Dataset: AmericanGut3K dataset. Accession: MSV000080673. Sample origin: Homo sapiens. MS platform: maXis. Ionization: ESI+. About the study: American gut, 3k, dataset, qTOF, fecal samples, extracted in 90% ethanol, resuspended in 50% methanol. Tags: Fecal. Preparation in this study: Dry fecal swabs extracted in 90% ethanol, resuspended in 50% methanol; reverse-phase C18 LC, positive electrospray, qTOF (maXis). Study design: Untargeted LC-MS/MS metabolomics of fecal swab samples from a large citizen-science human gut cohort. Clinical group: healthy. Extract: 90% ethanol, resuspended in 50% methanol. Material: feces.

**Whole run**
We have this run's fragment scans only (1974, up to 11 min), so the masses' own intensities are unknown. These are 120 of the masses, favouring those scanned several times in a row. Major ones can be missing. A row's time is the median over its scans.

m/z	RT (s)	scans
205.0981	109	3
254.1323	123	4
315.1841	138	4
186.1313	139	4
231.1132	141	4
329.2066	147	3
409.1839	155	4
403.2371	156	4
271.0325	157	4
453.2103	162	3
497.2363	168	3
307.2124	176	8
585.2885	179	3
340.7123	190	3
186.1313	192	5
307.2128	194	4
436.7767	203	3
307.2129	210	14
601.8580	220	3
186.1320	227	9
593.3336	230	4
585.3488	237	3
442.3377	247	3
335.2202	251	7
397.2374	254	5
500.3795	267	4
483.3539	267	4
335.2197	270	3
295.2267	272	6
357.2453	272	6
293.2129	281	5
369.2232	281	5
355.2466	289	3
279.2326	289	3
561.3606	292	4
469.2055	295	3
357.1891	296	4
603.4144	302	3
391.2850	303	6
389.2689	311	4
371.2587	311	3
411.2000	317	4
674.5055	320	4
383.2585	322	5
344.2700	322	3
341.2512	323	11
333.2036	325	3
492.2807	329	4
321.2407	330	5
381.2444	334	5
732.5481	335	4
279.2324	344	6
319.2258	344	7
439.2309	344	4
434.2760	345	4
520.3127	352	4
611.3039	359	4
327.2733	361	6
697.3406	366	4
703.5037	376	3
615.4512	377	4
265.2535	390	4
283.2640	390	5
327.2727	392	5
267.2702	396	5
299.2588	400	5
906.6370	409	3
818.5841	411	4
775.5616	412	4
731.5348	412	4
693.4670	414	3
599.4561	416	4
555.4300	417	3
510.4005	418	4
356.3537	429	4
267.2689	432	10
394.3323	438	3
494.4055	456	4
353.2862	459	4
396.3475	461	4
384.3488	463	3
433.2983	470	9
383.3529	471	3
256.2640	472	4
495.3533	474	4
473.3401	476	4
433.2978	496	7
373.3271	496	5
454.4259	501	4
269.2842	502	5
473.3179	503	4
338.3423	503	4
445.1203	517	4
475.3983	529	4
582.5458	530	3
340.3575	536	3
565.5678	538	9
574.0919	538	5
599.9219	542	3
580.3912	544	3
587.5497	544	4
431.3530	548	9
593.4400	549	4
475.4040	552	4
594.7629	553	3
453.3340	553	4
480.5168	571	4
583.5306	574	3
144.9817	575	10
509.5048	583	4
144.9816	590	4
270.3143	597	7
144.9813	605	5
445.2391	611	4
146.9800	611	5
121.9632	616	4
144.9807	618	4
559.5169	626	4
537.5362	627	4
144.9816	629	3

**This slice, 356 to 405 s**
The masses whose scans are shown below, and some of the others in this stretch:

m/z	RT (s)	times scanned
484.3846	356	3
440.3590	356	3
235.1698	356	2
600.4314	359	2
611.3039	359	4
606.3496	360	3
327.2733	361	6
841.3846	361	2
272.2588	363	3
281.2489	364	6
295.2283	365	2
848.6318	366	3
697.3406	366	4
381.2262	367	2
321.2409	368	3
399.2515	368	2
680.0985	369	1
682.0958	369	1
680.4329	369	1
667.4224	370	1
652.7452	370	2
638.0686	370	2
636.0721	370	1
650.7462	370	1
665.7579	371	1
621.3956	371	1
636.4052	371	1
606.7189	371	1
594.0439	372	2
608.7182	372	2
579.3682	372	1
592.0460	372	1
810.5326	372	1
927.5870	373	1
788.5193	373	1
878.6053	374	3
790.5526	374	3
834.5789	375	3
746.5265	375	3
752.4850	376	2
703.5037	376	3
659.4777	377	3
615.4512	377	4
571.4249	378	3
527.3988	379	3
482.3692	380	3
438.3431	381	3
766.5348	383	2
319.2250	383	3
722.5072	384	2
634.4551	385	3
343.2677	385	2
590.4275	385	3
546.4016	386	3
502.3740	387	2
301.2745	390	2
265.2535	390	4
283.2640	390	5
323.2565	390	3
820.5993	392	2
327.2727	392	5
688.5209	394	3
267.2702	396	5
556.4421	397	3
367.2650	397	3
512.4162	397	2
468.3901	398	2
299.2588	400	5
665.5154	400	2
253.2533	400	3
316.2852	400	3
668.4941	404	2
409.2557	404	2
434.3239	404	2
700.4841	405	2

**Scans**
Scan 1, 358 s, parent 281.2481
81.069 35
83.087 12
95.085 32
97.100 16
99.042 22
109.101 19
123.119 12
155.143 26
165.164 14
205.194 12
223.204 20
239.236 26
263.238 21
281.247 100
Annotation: Composition C18H33O2+; not identified further. (p = 0.99).
Fragment ions:
- 81.069: C6H9+
- 95.085: C7H11+
- 109.101: C8H13+
- 155.143: C10H19O+
- 165.164: C12H21+
- 205.194: C15H25+
- 223.204: C15H27O+
- 239.236: C16H31O+
- 263.238: C18H31O+
- 281.247: precursor

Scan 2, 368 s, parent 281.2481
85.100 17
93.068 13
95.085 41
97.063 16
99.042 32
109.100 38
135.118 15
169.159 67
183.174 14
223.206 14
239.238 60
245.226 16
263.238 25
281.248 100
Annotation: Composition C18H33O2+; not identified further. (p = 0.96).
Fragment ions:
- 85.100: C6H13+
- 95.085: C7H11+
- 109.100: C8H13+
- 169.159: C11H21O+
- 183.174: C12H23O+
- 223.206: C15H27O+
- 239.238: C16H31O+
- 245.226: C18H29+
- 281.248: precursor

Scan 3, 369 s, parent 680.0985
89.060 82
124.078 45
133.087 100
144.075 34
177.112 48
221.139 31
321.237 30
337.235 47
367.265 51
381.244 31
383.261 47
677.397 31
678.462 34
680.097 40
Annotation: Low-mass fragments fit 144.075 C5H10N3O2+, 133.087 C6H13O3+, 89.060 C4H9O2+.

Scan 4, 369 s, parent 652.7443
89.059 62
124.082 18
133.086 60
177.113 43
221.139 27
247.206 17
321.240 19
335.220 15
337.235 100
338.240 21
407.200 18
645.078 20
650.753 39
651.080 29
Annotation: Low-mass fragments fit 133.086 C6H13O3+, 89.059 C4H9O2+.

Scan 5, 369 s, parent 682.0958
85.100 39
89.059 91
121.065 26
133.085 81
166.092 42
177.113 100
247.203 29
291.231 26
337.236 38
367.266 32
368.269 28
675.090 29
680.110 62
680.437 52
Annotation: Low-mass fragments fit 121.065 C8H9O+, 89.059 C4H9O2+, 85.100 C6H13+.

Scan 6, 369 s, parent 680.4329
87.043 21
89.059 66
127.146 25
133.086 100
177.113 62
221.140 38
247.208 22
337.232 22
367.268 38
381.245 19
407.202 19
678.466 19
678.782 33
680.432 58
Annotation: Low-mass fragments fit 89.059 C4H9O2+, 87.043 C4H7O2+.

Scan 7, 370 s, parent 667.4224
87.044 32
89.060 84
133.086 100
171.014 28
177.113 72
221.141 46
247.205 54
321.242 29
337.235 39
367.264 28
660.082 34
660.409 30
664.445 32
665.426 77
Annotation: Low-mass fragments fit 133.086 C6H13O3+, 89.060 C4H9O2+, 87.044 C4H7O2+.

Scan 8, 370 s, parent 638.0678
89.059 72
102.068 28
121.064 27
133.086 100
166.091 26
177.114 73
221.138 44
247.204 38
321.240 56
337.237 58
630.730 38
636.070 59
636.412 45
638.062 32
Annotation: Low-mass fragments fit 133.086 C6H13O3+, 89.059 C4H9O2+.

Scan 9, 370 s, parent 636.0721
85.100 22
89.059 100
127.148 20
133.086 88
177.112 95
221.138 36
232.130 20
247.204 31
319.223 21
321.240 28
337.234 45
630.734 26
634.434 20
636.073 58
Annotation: Low-mass fragments fit 127.148 C9H19+, 89.059 C4H9O2+.

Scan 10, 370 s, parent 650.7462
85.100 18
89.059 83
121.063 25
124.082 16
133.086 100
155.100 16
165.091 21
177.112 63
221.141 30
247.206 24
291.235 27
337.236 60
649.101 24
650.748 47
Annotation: Low-mass fragments fit 133.086 C6H13O3+, 89.059 C4H9O2+, 85.100 C6H13+.

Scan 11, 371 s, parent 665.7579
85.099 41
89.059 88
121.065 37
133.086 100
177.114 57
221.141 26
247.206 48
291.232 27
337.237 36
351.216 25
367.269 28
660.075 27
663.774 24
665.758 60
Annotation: Low-mass fragments fit 121.065 C8H9O+, 89.059 C4H9O2+.

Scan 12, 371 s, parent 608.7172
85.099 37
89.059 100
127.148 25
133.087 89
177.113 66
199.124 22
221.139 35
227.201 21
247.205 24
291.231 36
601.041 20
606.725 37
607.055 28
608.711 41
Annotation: Low-mass fragments fit 133.087 C6H13O3+, 127.148 C9H19+, 89.059 C4H9O2+.

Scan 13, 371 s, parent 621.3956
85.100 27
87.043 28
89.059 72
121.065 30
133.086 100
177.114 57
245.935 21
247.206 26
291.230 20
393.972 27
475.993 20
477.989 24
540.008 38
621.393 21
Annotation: Low-mass fragments fit 121.065 C8H9O+, 89.059 C4H9O2+, 87.043 C4H7O2+.

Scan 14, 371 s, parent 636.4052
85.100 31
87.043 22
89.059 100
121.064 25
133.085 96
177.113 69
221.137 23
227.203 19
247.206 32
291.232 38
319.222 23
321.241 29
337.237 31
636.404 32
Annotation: Low-mass fragments fit 89.059 C4H9O2+, 87.043 C4H7O2+.

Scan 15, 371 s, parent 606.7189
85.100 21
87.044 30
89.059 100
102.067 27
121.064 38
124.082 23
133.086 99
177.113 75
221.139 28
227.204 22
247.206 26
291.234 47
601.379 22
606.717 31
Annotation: Low-mass fragments fit 133.086 C6H13O3+, 89.059 C4H9O2+, 87.044 C4H7O2+, 85.100 C6H13+.

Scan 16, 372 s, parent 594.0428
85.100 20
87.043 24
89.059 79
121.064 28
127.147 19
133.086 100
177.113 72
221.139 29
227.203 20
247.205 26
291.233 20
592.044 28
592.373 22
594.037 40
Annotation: Low-mass fragments fit 133.086 C6H13O3+, 127.147 C9H19+, 89.059 C4H9O2+, 87.043 C4H7O2+, 85.100 C6H13+.

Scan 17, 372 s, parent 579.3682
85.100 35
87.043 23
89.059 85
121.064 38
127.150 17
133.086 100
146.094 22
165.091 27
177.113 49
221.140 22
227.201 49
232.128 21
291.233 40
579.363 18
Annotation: Low-mass fragments fit 133.086 C6H13O3+, 89.059 C4H9O2+, 87.043 C4H7O2+.

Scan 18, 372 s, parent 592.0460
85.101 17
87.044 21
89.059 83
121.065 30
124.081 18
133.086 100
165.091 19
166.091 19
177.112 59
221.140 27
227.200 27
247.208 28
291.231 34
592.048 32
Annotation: Low-mass fragments fit 89.059 C4H9O2+, 87.044 C4H7O2+, 85.101 C6H13+.

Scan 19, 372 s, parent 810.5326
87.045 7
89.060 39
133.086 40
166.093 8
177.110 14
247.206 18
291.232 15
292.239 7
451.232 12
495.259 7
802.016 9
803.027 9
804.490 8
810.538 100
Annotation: Low-mass fragments fit 89.060 C4H9O2+.

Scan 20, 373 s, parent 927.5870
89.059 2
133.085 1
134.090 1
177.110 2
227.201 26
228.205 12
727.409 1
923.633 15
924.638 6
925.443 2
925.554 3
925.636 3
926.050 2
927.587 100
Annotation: Tentative composition C44H88NaO18+. A better scan would help confirm this.

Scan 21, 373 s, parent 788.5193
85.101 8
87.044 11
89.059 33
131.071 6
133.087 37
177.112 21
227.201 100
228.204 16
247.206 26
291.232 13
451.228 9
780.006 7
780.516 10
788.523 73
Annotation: Low-mass fragments fit 89.059 C4H9O2+, 87.044 C4H7O2+, 85.101 C6H13+.

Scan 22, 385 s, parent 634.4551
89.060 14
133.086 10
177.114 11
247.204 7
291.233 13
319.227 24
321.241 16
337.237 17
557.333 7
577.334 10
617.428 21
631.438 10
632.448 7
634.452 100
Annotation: Composition C33H64NO10+; not identified further. (p = 0.97).
Fragment ions:
- 89.060: C4H9O2+
- 133.086: C6H13O3+
- 177.114: C11H15NO+•
- 247.204: C17H27O+
- 319.227: C20H31O3+
- 321.241: C20H33O3+
- 337.237: C20H33O4+
- 617.428: C33H61O10+

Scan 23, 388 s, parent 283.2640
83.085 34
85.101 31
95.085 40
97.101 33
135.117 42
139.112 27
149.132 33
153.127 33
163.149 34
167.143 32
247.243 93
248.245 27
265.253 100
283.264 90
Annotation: Composition C18H35O2+; not identified further. (p = 1.00).
Fragment ions:
- 83.085: C6H11+
- 85.101: C6H13+
- 95.085: C7H11+
- 97.101: C7H13+
- 135.117: C10H15+
- 139.112: C9H15O+
- 149.132: C11H17+
- 153.127: C10H17O+
- 167.143: C11H19O+
- 247.243: C18H31+
- 265.253: C18H33O+
- 283.264: precursor

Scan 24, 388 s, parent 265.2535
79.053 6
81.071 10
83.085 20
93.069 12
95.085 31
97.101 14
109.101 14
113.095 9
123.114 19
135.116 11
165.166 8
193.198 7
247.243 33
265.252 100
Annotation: Composition C18H33O+; not identified further. (p = 0.99).
Fragment ions:
- 79.053: C6H7+
- 83.085: C6H11+
- 93.069: C7H9+
- 95.085: C7H11+
- 97.101: C7H13+
- 109.101: C8H13+
- 113.095: C7H13O+
- 135.116: C10H15+
- 247.243: C18H31+
- 265.252: precursor

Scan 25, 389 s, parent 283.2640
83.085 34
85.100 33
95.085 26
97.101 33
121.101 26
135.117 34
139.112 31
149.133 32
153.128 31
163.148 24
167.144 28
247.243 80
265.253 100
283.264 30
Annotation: Composition C18H35O2+; not identified further. (p = 1.00).
Fragment ions:
- 83.085: C6H11+
- 85.100: C6H13+
- 95.085: C7H11+
- 97.101: C7H13+
- 121.101: C9H13+
- 135.117: C10H15+
- 139.112: C9H15O+
- 149.133: C11H17+
- 153.128: C10H17O+
- 247.243: C18H31+
- 265.253: C18H33O+
- 283.264: precursor

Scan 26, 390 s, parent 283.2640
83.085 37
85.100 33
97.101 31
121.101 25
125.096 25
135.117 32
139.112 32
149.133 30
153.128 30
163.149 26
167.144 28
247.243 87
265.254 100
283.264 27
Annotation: Composition C18H35O2+; not identified further. (p = 1.00).
Fragment ions:
- 83.085: C6H11+
- 85.100: C6H13+
- 97.101: C7H13+
- 121.101: C9H13+
- 125.096: C8H13O+
- 135.117: C10H15+
- 139.112: C9H15O+
- 149.133: C11H17+
- 153.128: C10H17O+
- 167.144: C11H19O+
- 247.243: C18H31+
- 265.254: C18H33O+
- 283.264: precursor

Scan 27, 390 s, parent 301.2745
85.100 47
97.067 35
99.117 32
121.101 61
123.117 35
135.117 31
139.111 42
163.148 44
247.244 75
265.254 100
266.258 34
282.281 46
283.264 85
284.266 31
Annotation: Ion C18H37O3+, likely [M+H]+ of C18H36O3; structure open. (p = 1.00).
Fragment ions:
- 85.100: C6H13+
- 99.117: C7H15+
- 121.101: C9H13+
- 123.117: C9H15+
- 135.117: C10H15+
- 139.111: C9H15O+
- 163.148: C12H19+
- 265.254: C18H33O+
- 283.264: C18H35O2+
Ranked candidates for C18H36O3 [M+H]+:
- 18-hydroxyoctadecanoic acid, O=C(O)CCCCCCCCCCCCCCCCCO: 0.09
- 10(S)-Hydroxyoctadecanoic acid, CCCCCCCCC(O)CCCCCCCCC(=O)O: 0.04
- not listed: 0.87

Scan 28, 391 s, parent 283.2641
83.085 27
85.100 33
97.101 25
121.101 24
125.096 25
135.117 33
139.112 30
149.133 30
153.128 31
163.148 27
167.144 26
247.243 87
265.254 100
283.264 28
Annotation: Comes out with scan 27, and the two masses fit one molecule, C18H36O3, as [M+H]+ there and [M+H-H2O]+ here. So this ion is probably C18H35O2+.
Fragment ions:
- 83.085: C6H11+
- 85.100: C6H13+
- 97.101: C7H13+
- 121.101: C9H13+
- 125.096: C8H13O+
- 135.117: C10H15+
- 139.112: C9H15O+
- 149.133: C11H17+
- 153.128: C10H17O+
- 167.144: C11H19O+
- 247.243: C18H31+
- 265.254: C18H33O+
- 283.264: precursor

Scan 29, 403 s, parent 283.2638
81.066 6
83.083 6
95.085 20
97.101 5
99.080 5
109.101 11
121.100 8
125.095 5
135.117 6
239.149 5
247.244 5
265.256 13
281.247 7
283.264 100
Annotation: This mass peaks at the same time as that of scan 27, and together they fit one molecule, C18H36O3, as [M+H]+ there and [M+H-H2O]+ here. That would make the ion C18H35O2+.

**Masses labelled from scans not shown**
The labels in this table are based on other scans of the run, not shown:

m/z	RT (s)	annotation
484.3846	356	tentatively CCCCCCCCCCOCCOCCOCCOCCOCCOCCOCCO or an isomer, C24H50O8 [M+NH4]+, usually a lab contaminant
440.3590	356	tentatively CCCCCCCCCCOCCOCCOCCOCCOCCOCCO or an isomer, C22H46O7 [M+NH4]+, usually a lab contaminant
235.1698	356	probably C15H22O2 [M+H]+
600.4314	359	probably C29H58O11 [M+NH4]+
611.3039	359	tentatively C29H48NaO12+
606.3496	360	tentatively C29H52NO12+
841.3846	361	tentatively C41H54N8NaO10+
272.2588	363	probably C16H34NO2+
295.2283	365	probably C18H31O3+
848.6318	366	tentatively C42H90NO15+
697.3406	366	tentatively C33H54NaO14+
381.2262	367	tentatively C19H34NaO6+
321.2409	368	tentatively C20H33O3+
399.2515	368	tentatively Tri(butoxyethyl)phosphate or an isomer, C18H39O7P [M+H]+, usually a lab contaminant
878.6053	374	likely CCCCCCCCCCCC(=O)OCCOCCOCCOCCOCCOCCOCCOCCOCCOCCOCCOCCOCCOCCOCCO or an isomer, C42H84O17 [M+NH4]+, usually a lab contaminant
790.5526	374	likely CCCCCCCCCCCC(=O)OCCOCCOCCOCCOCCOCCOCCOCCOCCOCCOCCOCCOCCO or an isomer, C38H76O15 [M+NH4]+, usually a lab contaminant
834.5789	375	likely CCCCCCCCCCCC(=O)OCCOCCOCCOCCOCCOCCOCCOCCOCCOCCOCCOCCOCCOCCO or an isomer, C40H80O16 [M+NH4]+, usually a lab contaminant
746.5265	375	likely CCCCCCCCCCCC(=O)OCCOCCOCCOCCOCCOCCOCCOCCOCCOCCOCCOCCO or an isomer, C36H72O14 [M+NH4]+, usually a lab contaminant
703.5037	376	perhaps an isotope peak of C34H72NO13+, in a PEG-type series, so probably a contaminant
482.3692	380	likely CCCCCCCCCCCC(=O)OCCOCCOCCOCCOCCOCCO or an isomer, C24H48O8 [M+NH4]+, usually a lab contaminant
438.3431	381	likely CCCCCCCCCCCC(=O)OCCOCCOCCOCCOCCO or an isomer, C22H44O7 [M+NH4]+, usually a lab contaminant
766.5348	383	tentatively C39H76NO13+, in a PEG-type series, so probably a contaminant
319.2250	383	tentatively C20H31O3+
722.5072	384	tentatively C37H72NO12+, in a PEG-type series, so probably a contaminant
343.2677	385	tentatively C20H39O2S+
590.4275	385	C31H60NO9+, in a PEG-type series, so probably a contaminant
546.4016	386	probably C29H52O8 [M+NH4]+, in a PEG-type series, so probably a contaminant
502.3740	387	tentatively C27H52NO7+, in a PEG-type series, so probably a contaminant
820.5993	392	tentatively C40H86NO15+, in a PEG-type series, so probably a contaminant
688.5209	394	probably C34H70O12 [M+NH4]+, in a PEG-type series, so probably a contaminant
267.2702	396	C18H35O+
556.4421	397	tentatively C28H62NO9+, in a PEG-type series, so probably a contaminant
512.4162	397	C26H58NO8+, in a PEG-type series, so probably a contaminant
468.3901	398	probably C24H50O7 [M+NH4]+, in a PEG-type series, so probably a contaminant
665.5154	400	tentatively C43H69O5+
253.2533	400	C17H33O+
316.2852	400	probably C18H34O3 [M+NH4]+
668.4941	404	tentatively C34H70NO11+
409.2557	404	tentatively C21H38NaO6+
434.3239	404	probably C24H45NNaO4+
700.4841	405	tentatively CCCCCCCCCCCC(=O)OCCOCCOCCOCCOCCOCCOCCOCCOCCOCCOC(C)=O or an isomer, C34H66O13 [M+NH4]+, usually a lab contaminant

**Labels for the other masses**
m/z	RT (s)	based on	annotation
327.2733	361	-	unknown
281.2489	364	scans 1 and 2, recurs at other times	C18H33O2+ (perhaps background, or a peak's tail)
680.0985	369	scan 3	unknown
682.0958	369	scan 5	unknown
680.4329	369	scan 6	unknown
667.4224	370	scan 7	unknown
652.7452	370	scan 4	unknown
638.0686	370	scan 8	unknown
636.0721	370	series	probably a PEG-type polymer or detergent, one of a series 44.026 Da apart in neutral mass
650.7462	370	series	probably a PEG-type polymer or detergent, one of a series 44.026 Da apart in neutral mass
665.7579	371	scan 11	unknown
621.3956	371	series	probably a PEG-type polymer or detergent, one of a series 44.026 Da apart in neutral mass
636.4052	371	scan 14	unknown
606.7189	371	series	probably a PEG-type polymer or detergent, one of a series 44.026 Da apart in neutral mass
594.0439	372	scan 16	unknown
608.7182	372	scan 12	unknown
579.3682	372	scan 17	unknown
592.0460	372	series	probably a PEG-type polymer or detergent, one of a series 44.026 Da apart in neutral mass
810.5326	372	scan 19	unknown
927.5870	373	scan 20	tentatively C44H88NaO18+
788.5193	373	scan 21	unknown
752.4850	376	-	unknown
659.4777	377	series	probably a PEG-type polymer or detergent, one of a series 44.026 Da apart in neutral mass
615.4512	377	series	probably a PEG-type polymer or detergent, one of a series 44.026 Da apart in neutral mass
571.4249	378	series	probably a PEG-type polymer or detergent, one of a series 44.026 Da apart in neutral mass
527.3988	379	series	probably a PEG-type polymer or detergent, one of a series 44.026 Da apart in neutral mass
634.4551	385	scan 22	C33H64NO10+, in a PEG-type series, so probably a contaminant
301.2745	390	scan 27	probably C18H36O3 [M+H]+
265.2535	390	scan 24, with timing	probably [M+H-2H2O]+ of the molecule that gives 301.2745 (C18H36O3)
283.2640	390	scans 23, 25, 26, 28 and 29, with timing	probably [M+H-H2O]+ of the molecule that gives 301.2745 (C18H36O3)
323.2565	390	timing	probably [M+Na]+ of the molecule that gives 301.2745 (C18H36O3)
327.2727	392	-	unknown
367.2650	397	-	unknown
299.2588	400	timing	probably [M+H]+ of the molecule that gives 316.2852 (C18H34O3)

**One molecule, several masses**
- At 390 s, 4 masses probably come from one molecule, C18H36O3: 301.2745 [M+H]+, 323.2565 [M+Na]+, 283.2640 [M+H-H2O]+ and 265.2535 [M+H-2H2O]+.
- At 400 s, 2 masses probably come from one molecule, C18H34O3: 316.2852 [M+NH4]+ and 299.2588 [M+H]+.